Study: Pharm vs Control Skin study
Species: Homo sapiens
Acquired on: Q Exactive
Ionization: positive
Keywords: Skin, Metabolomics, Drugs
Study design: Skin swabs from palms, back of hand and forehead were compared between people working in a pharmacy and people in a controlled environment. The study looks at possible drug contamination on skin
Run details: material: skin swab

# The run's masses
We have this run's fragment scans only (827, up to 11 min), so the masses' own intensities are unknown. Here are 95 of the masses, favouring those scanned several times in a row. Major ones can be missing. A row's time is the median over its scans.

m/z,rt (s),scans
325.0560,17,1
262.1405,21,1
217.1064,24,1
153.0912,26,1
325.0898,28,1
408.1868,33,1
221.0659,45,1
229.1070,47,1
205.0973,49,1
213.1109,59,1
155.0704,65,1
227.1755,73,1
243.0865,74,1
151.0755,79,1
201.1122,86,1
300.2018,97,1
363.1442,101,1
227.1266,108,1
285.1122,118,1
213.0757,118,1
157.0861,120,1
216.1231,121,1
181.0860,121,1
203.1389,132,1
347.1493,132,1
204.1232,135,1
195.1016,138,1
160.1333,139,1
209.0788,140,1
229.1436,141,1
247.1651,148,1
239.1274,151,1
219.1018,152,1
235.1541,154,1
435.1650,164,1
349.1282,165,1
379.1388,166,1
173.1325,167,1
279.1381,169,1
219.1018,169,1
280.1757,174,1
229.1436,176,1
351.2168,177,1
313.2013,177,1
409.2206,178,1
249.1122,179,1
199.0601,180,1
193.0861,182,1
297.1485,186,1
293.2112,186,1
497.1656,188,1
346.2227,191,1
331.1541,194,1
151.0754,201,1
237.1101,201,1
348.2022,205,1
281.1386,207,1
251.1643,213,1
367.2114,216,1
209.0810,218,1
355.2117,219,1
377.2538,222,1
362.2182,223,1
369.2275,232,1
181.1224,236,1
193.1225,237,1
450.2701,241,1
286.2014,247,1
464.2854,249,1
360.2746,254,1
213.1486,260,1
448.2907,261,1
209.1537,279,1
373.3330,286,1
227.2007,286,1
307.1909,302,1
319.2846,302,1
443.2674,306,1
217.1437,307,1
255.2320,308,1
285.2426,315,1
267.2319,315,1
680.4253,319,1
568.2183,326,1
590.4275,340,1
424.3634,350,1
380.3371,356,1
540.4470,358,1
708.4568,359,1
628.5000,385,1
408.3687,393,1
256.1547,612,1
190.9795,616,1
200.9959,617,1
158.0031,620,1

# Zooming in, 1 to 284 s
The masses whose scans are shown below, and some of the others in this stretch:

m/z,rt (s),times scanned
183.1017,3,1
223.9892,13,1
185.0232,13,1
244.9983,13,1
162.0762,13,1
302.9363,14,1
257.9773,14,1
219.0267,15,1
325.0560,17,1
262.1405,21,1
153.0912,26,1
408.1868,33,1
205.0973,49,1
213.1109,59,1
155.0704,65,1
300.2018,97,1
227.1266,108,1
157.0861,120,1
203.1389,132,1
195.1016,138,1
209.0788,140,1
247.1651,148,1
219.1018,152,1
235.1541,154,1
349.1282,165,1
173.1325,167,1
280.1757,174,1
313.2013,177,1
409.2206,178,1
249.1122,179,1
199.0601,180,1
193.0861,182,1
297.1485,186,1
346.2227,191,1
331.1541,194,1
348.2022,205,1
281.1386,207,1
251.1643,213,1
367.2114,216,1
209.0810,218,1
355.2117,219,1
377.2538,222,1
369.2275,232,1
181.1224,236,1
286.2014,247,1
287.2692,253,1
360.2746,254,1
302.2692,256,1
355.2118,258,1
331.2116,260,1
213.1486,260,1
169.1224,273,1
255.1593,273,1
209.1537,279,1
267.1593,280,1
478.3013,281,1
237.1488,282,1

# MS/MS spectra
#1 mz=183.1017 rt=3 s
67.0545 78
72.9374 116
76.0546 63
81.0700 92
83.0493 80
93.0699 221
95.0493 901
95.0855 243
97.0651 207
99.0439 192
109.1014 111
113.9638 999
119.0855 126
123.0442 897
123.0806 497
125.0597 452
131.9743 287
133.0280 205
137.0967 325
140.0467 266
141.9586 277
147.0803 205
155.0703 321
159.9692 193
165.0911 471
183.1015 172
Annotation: Likely formula C10H14O3 ([M+H]+, ion C10H15O3+). Estimated probability 0.81.
Peaks:
- m/z 183.1015 precursor
- m/z 165.0911 C10H13O2+ (H2O lost)
- m/z 155.0703 C8H11O3+ (C2H4 lost)
- m/z 147.0803 C10H11O+ (2 H2O lost)
- m/z 140.0467 C7H8O3+•
- m/z 137.0967 C9H13O+ (CH2O2 lost)
- m/z 125.0597 C7H9O2+ (C3H6O lost)
- m/z 123.0806 C8H11O+ (C2H4O2 lost)
- m/z 123.0442 C7H7O2+ (C3H8O lost)
- m/z 119.0855 C9H11+ (CH2O2 + H2O lost)
- m/z 109.1014 C8H13+ (C2H2O3 lost)
- m/z 99.0439 C5H7O2+ (C5H8O lost)
- m/z 97.0651 C6H9O+ (C4H6O2 lost)
- m/z 95.0855 C7H11+ (C3H4O3 lost)
- m/z 95.0493 C6H7O+ (C4H8O2 lost)
- m/z 93.0699 C7H9+ (C3H6O3 lost)
- m/z 83.0493 C5H7O+
- m/z 81.0700 C6H9+
- m/z 67.0545 C5H7+

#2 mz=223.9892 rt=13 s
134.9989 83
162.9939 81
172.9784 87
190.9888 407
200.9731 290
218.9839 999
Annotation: Likely metal adduct ion. Estimated probability 0.58.

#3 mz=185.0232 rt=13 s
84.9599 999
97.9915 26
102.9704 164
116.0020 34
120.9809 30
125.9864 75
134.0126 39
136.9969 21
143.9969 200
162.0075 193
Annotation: Likely calcium adduct ion: CaC5H9N2O3+. Estimated probability 0.93.

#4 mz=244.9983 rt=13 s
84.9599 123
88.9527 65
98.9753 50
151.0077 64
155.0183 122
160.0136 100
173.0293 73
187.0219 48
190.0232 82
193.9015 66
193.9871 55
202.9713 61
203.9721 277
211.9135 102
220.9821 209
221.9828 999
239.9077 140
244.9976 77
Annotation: Likely inorganic or metal-containing ion. Estimated probability 0.65.

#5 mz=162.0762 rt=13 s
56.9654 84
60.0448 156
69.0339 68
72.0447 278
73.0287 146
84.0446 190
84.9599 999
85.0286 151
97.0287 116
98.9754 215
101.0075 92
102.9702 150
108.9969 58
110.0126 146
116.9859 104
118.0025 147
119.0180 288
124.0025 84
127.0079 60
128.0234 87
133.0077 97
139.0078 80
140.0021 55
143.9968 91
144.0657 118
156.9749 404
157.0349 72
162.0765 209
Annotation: Ion formula C6H12NO4+; adduct and structure open. Some main peaks are unassigned, so the spectrum may be mixed.

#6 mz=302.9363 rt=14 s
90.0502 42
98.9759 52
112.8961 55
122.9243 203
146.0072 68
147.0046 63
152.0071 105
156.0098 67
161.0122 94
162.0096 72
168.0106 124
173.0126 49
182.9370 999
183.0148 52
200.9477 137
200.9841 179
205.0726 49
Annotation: Likely inorganic or metal-containing ion. Estimated probability 0.80.

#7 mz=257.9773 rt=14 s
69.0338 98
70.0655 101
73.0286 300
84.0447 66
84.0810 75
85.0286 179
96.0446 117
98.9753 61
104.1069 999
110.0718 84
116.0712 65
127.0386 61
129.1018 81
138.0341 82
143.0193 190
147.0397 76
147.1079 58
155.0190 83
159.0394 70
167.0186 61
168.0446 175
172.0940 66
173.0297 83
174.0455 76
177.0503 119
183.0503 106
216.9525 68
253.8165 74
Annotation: Likely inorganic or metal-containing ion. A better scan would help confirm this. Estimated probability 0.78.

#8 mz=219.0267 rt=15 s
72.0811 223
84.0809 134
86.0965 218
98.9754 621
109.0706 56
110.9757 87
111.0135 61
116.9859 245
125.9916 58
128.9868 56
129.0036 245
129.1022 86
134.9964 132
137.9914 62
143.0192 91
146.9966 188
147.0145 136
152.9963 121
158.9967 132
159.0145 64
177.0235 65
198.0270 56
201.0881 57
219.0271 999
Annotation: Unknown.

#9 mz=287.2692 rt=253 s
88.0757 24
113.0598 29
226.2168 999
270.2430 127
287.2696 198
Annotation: Likely formula C16H34N2O2 ([M+H]+, ion C16H35N2O2+). Estimated probability 0.99.
Possible structures for C16H34N2O2 [M+H]+ (probability):
- N-[2-(2-hydroxyethylamino)ethyl]dodecanamide, CCCCCCCCCCCC(=O)NCCNCCO, p=46%
- something else, p=54%
Peaks:
- m/z 287.2696 precursor
- m/z 270.2430 C16H32NO2+ (NH3 lost)
- m/z 226.2168 C14H28NO+ (C2H7NO lost)

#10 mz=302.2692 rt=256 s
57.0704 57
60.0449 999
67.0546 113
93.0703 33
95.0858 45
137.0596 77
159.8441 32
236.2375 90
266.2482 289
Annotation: Likely formula C17H35NO3 ([M+H]+, ion C17H36NO3+). Estimated probability 0.97.
Possible structures for C17H35NO3 [M+H]+ (probability):
- 2-dodecyl-5-(hydroxymethyl)pyrrolidine-3,4-diol, CCCCCCCCCCCCC1NC(CO)C(O)C1O, p=8%
- CCC(O)CCCCCCCCC1CCC(O)C(CO)N1 (in silico), p=7%
- 2-(hydroxymethyl)-6-undecylpiperidine-3,4-diol, CCCCCCCCCCCC1CC(O)C(O)C(CO)N1, p=4%
- something else, p=81%
Peaks:
- m/z 266.2482 C17H32NO+ (2 H2O lost)
- m/z 236.2375 C16H30N+
- m/z 95.0858 C7H11+
- m/z 67.0546 C5H7+
- m/z 60.0449 C2H6NO+
- m/z 57.0704 C4H9+

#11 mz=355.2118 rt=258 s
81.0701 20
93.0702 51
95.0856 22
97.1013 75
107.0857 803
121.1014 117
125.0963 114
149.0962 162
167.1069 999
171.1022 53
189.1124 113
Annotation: Likely formula C19H30O6 ([M+H]+, ion C19H31O6+). Estimated probability 0.90.
Peaks:
- m/z 189.1124 C9H17O4+
- m/z 171.1022 C9H15O3+
- m/z 167.1069 C10H15O2+
- m/z 149.0962 C10H13O+
- m/z 125.0963 C8H13O+
- m/z 121.1014 C9H13+
- m/z 107.0857 C8H11+
- m/z 97.1013 C7H13+
- m/z 93.0702 C7H9+

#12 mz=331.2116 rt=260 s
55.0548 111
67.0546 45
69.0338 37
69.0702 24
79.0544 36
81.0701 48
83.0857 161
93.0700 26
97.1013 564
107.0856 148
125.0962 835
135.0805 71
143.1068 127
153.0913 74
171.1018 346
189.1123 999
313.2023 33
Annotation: Likely formula C17H30O6 ([M+H]+, ion C17H31O6+). Estimated probability 0.98.
Possible structures for C17H30O6 [M+H]+ (probability):
- O=C(O)CCCCCCCOC(=O)CCCCCCCC(=O)O (in silico), p=10%
- something else, p=90%
Peaks:
- m/z 189.1123 C9H17O4+
- m/z 171.1018 C9H15O3+
- m/z 153.0913 C9H13O2+
- m/z 143.1068 C8H15O2+
- m/z 135.0805 C9H11O+
- m/z 125.0962 C8H13O+
- m/z 107.0856 C8H11+
- m/z 97.1013 C7H13+
- m/z 83.0857 C6H11+
- m/z 81.0701 C6H9+
- m/z 67.0546 C5H7+
- m/z 55.0548 C4H7+

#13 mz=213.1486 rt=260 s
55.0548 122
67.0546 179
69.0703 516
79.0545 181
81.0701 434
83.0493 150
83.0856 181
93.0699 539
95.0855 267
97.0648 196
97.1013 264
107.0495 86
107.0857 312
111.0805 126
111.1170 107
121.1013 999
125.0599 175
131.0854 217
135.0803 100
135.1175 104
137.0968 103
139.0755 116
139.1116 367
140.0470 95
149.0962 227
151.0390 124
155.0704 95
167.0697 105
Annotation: Ion formula C12H21O3+; adduct and structure open. Estimated probability 1.00.
Peaks:
- m/z 155.0704 C8H11O3+ (C4H10 lost)
- m/z 149.0962 C10H13O+
- m/z 139.1116 C9H15O+ (C3H6O2 lost)
- m/z 139.0755 C8H11O2+ (C4H10O lost)
- m/z 137.0968 C9H13O+ (C3H8O2 lost)
- m/z 135.1175 C10H15+ (C2H6O3 lost)
- m/z 135.0803 C9H11O+
- m/z 131.0854 C10H11+
- m/z 125.0599 C7H9O2+ (C5H12O lost)
- m/z 121.1013 C9H13+ (C3H8O3 lost)
- m/z 111.1170 C8H15+
- m/z 111.0805 C7H11O+
- m/z 107.0857 C8H11+
- m/z 107.0495 C7H7O+
- m/z 97.1013 C7H13+
- m/z 97.0648 C6H9O+
- m/z 95.0855 C7H11+
- m/z 93.0699 C7H9+
- m/z 83.0856 C6H11+
- m/z 83.0493 C5H7O+
- m/z 81.0701 C6H9+
- m/z 79.0545 C6H7+
- m/z 69.0703 C5H9+
- m/z 67.0546 C5H7+
- m/z 55.0548 C4H7+

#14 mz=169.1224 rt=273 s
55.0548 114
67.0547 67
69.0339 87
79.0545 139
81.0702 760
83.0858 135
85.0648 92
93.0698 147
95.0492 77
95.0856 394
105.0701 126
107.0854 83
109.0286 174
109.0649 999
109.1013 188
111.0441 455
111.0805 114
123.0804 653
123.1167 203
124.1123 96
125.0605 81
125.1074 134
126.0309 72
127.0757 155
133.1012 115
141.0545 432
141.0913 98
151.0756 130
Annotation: Ion formula C10H17O2+; adduct and structure open. Estimated probability 1.00.
Peaks:
- m/z 141.0913 C8H13O2+ (C2H4 lost)
- m/z 133.1012 C10H13+ (2 H2O lost)
- m/z 127.0757 C7H11O2+ (C3H6 lost)
- m/z 125.0605 C7H9O2+ (C3H8 lost)
- m/z 123.1167 C9H15+ (CH2O2 lost)
- m/z 123.0804 C8H11O+ (C2H6O lost)
- m/z 111.0805 C7H11O+ (C3H6O lost)
- m/z 111.0441 C6H7O2+ (C4H10 lost)
- m/z 109.1013 C8H13+ (C2H4O2 lost)
- m/z 109.0649 C7H9O+ (C3H8O lost)
- m/z 107.0854 C8H11+ (C2H6O2 lost)
- m/z 105.0701 C8H9+
- m/z 95.0856 C7H11+ (C3H6O2 lost)
- m/z 95.0492 C6H7O+ (C4H10O lost)
- m/z 93.0698 C7H9+ (C3H8O2 lost)
- m/z 85.0648 C5H9O+ (C5H8O lost)
- m/z 83.0858 C6H11+ (C4H6O2 lost)
- m/z 81.0702 C6H9+ (C4H8O2 lost)
- m/z 79.0545 C6H7+ (C4H10O2 lost)
- m/z 69.0339 C4H5O+
- m/z 67.0547 C5H7+
- m/z 55.0548 C4H7+

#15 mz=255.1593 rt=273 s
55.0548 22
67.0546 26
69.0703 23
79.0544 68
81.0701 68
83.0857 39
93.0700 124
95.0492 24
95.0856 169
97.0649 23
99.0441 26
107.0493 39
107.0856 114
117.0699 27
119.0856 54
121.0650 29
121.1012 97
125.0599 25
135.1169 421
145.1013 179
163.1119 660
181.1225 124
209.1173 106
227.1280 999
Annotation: Likely formula C14H22O4 ([M+H]+, ion C14H23O4+). Estimated probability 0.99.
Peaks:
- m/z 227.1280 C12H19O4+ (C2H4 lost)
- m/z 209.1173 C12H17O3+ (C2H6O lost)
- m/z 181.1225 C11H17O2+ (C3H6O2 lost)
- m/z 163.1119 C11H15O+ (C3H8O3 lost)
- m/z 145.1013 C11H13+
- m/z 135.1169 C10H15+
- m/z 121.1012 C9H13+
- m/z 119.0856 C9H11+
- m/z 107.0856 C8H11+
- m/z 95.0856 C7H11+
- m/z 93.0700 C7H9+
- m/z 81.0701 C6H9+
- m/z 79.0544 C6H7+

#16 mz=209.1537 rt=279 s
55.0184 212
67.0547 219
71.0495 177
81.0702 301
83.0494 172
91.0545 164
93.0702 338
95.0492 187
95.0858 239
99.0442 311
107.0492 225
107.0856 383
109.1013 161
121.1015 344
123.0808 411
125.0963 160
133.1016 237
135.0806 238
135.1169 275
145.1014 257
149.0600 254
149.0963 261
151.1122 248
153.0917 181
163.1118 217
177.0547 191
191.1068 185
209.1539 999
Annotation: Ion formula C13H21O2+; adduct and structure open. Estimated probability 1.00.
Peaks:
- m/z 209.1539 precursor
- m/z 163.1118 C11H15O+ (C2H6O lost)
- m/z 153.0917 C9H13O2+ (C4H8 lost)
- m/z 151.1122 C10H15O+ (C3H6O lost)
- m/z 149.0963 C10H13O+ (C3H8O lost)
- m/z 145.1014 C11H13+
- m/z 135.1169 C10H15+ (C3H6O2 lost)
- m/z 135.0806 C9H11O+ (C4H10O lost)
- m/z 133.1016 C10H13+ (C3H8O2 lost)
- m/z 125.0963 C8H13O+ (C5H8O lost)
- m/z 123.0808 C8H11O+ (C5H10O lost)
- m/z 121.1015 C9H13+ (C4H8O2 lost)
- m/z 109.1013 C8H13+
- m/z 107.0856 C8H11+
- m/z 107.0492 C7H7O+
- m/z 99.0442 C5H7O2+
- m/z 95.0858 C7H11+
- m/z 95.0492 C6H7O+
- m/z 93.0702 C7H9+
- m/z 91.0545 C7H7+
- m/z 83.0494 C5H7O+
- m/z 81.0702 C6H9+
- m/z 71.0495 C4H7O+
- m/z 67.0547 C5H7+
- m/z 55.0184 C3H3O+

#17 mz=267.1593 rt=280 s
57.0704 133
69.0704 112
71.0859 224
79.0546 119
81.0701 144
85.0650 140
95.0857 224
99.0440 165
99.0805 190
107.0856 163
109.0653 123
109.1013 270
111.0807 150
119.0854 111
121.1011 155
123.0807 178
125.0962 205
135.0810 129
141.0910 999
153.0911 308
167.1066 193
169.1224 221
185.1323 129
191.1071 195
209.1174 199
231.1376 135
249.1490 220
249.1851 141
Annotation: Ion formula C15H23O4+; adduct and structure open. Estimated probability 1.00.
Peaks:
- m/z 249.1490 C15H21O3+ (H2O lost)
- m/z 231.1376 C15H19O2+ (2 H2O lost)
- m/z 209.1174 C12H17O3+ (C3H6O lost)
- m/z 191.1071 C12H15O2+ (C3H8O2 lost)
- m/z 185.1323 C14H17+
- m/z 169.1224 C10H17O2+ (C5H6O2 lost)
- m/z 167.1066 C10H15O2+
- m/z 153.0911 C9H13O2+
- m/z 141.0910 C8H13O2+
- m/z 135.0810 C9H11O+
- m/z 125.0962 C8H13O+
- m/z 123.0807 C8H11O+
- m/z 121.1011 C9H13+
- m/z 119.0854 C9H11+
- m/z 111.0807 C7H11O+
- m/z 109.1013 C8H13+
- m/z 109.0653 C7H9O+
- m/z 107.0856 C8H11+
- m/z 99.0805 C6H11O+
- m/z 99.0440 C5H7O2+
- m/z 95.0857 C7H11+
- m/z 85.0650 C5H9O+
- m/z 81.0701 C6H9+
- m/z 79.0546 C6H7+
- m/z 71.0859 C5H11+
- m/z 69.0704 C5H9+
- m/z 57.0704 C4H9+

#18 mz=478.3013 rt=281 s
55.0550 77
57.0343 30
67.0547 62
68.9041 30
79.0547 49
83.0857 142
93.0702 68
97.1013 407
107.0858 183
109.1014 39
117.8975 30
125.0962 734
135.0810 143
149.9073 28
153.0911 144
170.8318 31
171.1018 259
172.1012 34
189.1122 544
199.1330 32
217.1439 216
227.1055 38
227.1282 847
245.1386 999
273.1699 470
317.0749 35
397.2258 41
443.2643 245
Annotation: Likely formula C23H40O9 ([M+NH4]+, ion C23H44NO9+). Estimated probability 0.99. Likely class: Glycerolipids.
Possible structures for C23H40O9 [M+NH4]+ (probability):
- CCOC(=O)CCCCCCCC(=O)OCC(O)COC(=O)CCCCCCCC(=O)O (in silico), p=8%
- CCOC(=O)CCCCCCCC(=O)OCC(CO)OC(=O)CCCCCCCC(=O)O (in silico), p=6%
- CCOC(=O)CCCCCCCC(=O)OC(CO)COC(=O)CCCCCCCC(=O)O (in silico), p=3%
- something else, p=83%
Peaks:
- m/z 443.2643 C23H39O8+ (H2O + NH3 lost)
- m/z 273.1699 C14H25O5+
- m/z 245.1386 C12H21O5+
- m/z 227.1282 C12H19O4+
- m/z 217.1439 C11H21O4+
- m/z 189.1122 C9H17O4+
- m/z 171.1018 C9H15O3+
- m/z 153.0911 C9H13O2+
- m/z 135.0810 C9H11O+
- m/z 125.0962 C8H13O+
- m/z 107.0858 C8H11+
- m/z 97.1013 C7H13+
- m/z 93.0702 C7H9+
- m/z 83.0857 C6H11+
- m/z 79.0547 C6H7+
- m/z 67.0547 C5H7+
- m/z 55.0550 C4H7+

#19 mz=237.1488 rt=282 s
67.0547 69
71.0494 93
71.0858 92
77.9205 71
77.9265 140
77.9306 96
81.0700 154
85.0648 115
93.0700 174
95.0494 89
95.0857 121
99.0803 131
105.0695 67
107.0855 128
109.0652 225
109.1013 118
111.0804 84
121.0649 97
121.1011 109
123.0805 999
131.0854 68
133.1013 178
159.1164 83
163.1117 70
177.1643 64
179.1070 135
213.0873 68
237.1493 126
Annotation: Ion formula C14H21O3+; adduct and structure open. Estimated probability 1.00.
Peaks:
- m/z 237.1493 precursor
- m/z 179.1070 C11H15O2+ (C3H6O lost)
- m/z 163.1117 C11H15O+ (C3H6O2 lost)
- m/z 159.1164 C12H15+ (C2H6O3 lost)
- m/z 133.1013 C10H13+
- m/z 131.0854 C10H11+
- m/z 123.0805 C8H11O+
- m/z 121.1011 C9H13+
- m/z 121.0649 C8H9O+
- m/z 111.0804 C7H11O+
- m/z 109.1013 C8H13+
- m/z 109.0652 C7H9O+
- m/z 107.0855 C8H11+
- m/z 105.0695 C8H9+
- m/z 99.0803 C6H11O+
- m/z 95.0857 C7H11+
- m/z 95.0494 C6H7O+
- m/z 93.0700 C7H9+
- m/z 85.0648 C5H9O+
- m/z 81.0700 C6H9+
- m/z 71.0858 C5H11+
- m/z 71.0494 C4H7O+
- m/z 67.0547 C5H7+

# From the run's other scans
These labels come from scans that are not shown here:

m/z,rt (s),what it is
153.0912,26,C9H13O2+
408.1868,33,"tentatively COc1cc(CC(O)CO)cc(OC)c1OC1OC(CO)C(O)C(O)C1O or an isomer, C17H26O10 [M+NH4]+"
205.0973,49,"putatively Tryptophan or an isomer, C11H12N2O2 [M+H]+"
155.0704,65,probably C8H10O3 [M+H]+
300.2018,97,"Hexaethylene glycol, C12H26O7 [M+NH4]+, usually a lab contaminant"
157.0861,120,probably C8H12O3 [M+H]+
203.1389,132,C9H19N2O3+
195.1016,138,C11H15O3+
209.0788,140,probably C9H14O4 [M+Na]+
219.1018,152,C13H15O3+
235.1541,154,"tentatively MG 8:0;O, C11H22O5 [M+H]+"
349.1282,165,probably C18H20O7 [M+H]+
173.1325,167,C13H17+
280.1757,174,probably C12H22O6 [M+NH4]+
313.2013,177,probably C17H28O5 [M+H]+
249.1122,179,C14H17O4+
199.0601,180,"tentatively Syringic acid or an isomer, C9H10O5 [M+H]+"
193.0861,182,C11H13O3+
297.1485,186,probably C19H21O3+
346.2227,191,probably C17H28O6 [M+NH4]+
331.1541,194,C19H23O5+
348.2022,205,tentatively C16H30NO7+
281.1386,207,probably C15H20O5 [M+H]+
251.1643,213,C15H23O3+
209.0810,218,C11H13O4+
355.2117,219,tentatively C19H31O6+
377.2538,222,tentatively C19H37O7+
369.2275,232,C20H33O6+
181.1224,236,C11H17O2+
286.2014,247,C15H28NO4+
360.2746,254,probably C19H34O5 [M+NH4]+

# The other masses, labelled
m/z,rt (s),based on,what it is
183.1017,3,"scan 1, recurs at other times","probably C10H14O3 [M+H]+ (perhaps background, or a peak's tail)"
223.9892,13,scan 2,probably a metal adduct ion
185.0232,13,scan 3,probably a calcium adduct ion
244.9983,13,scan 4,probably an inorganic or metal-containing ion
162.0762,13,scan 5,probably C6H12NO4+ (the spectrum may be mixed)
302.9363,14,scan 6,probably an inorganic or metal-containing ion
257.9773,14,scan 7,probably an inorganic or metal-containing ion
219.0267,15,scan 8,unknown
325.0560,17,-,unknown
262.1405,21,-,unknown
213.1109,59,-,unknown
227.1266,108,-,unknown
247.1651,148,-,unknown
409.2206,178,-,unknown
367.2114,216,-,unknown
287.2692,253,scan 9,probably C16H34N2O2 [M+H]+
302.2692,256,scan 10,probably C17H35NO3 [M+H]+
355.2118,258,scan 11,probably C19H30O6 [M+H]+
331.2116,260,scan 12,probably C17H30O6 [M+H]+
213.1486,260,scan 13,C12H21O3+
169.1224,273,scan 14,C10H17O2+
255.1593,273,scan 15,probably C14H22O4 [M+H]+
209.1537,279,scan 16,C13H21O2+
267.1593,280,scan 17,C15H23O4+
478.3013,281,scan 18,probably C23H40O9 [M+NH4]+
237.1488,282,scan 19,C14H21O3+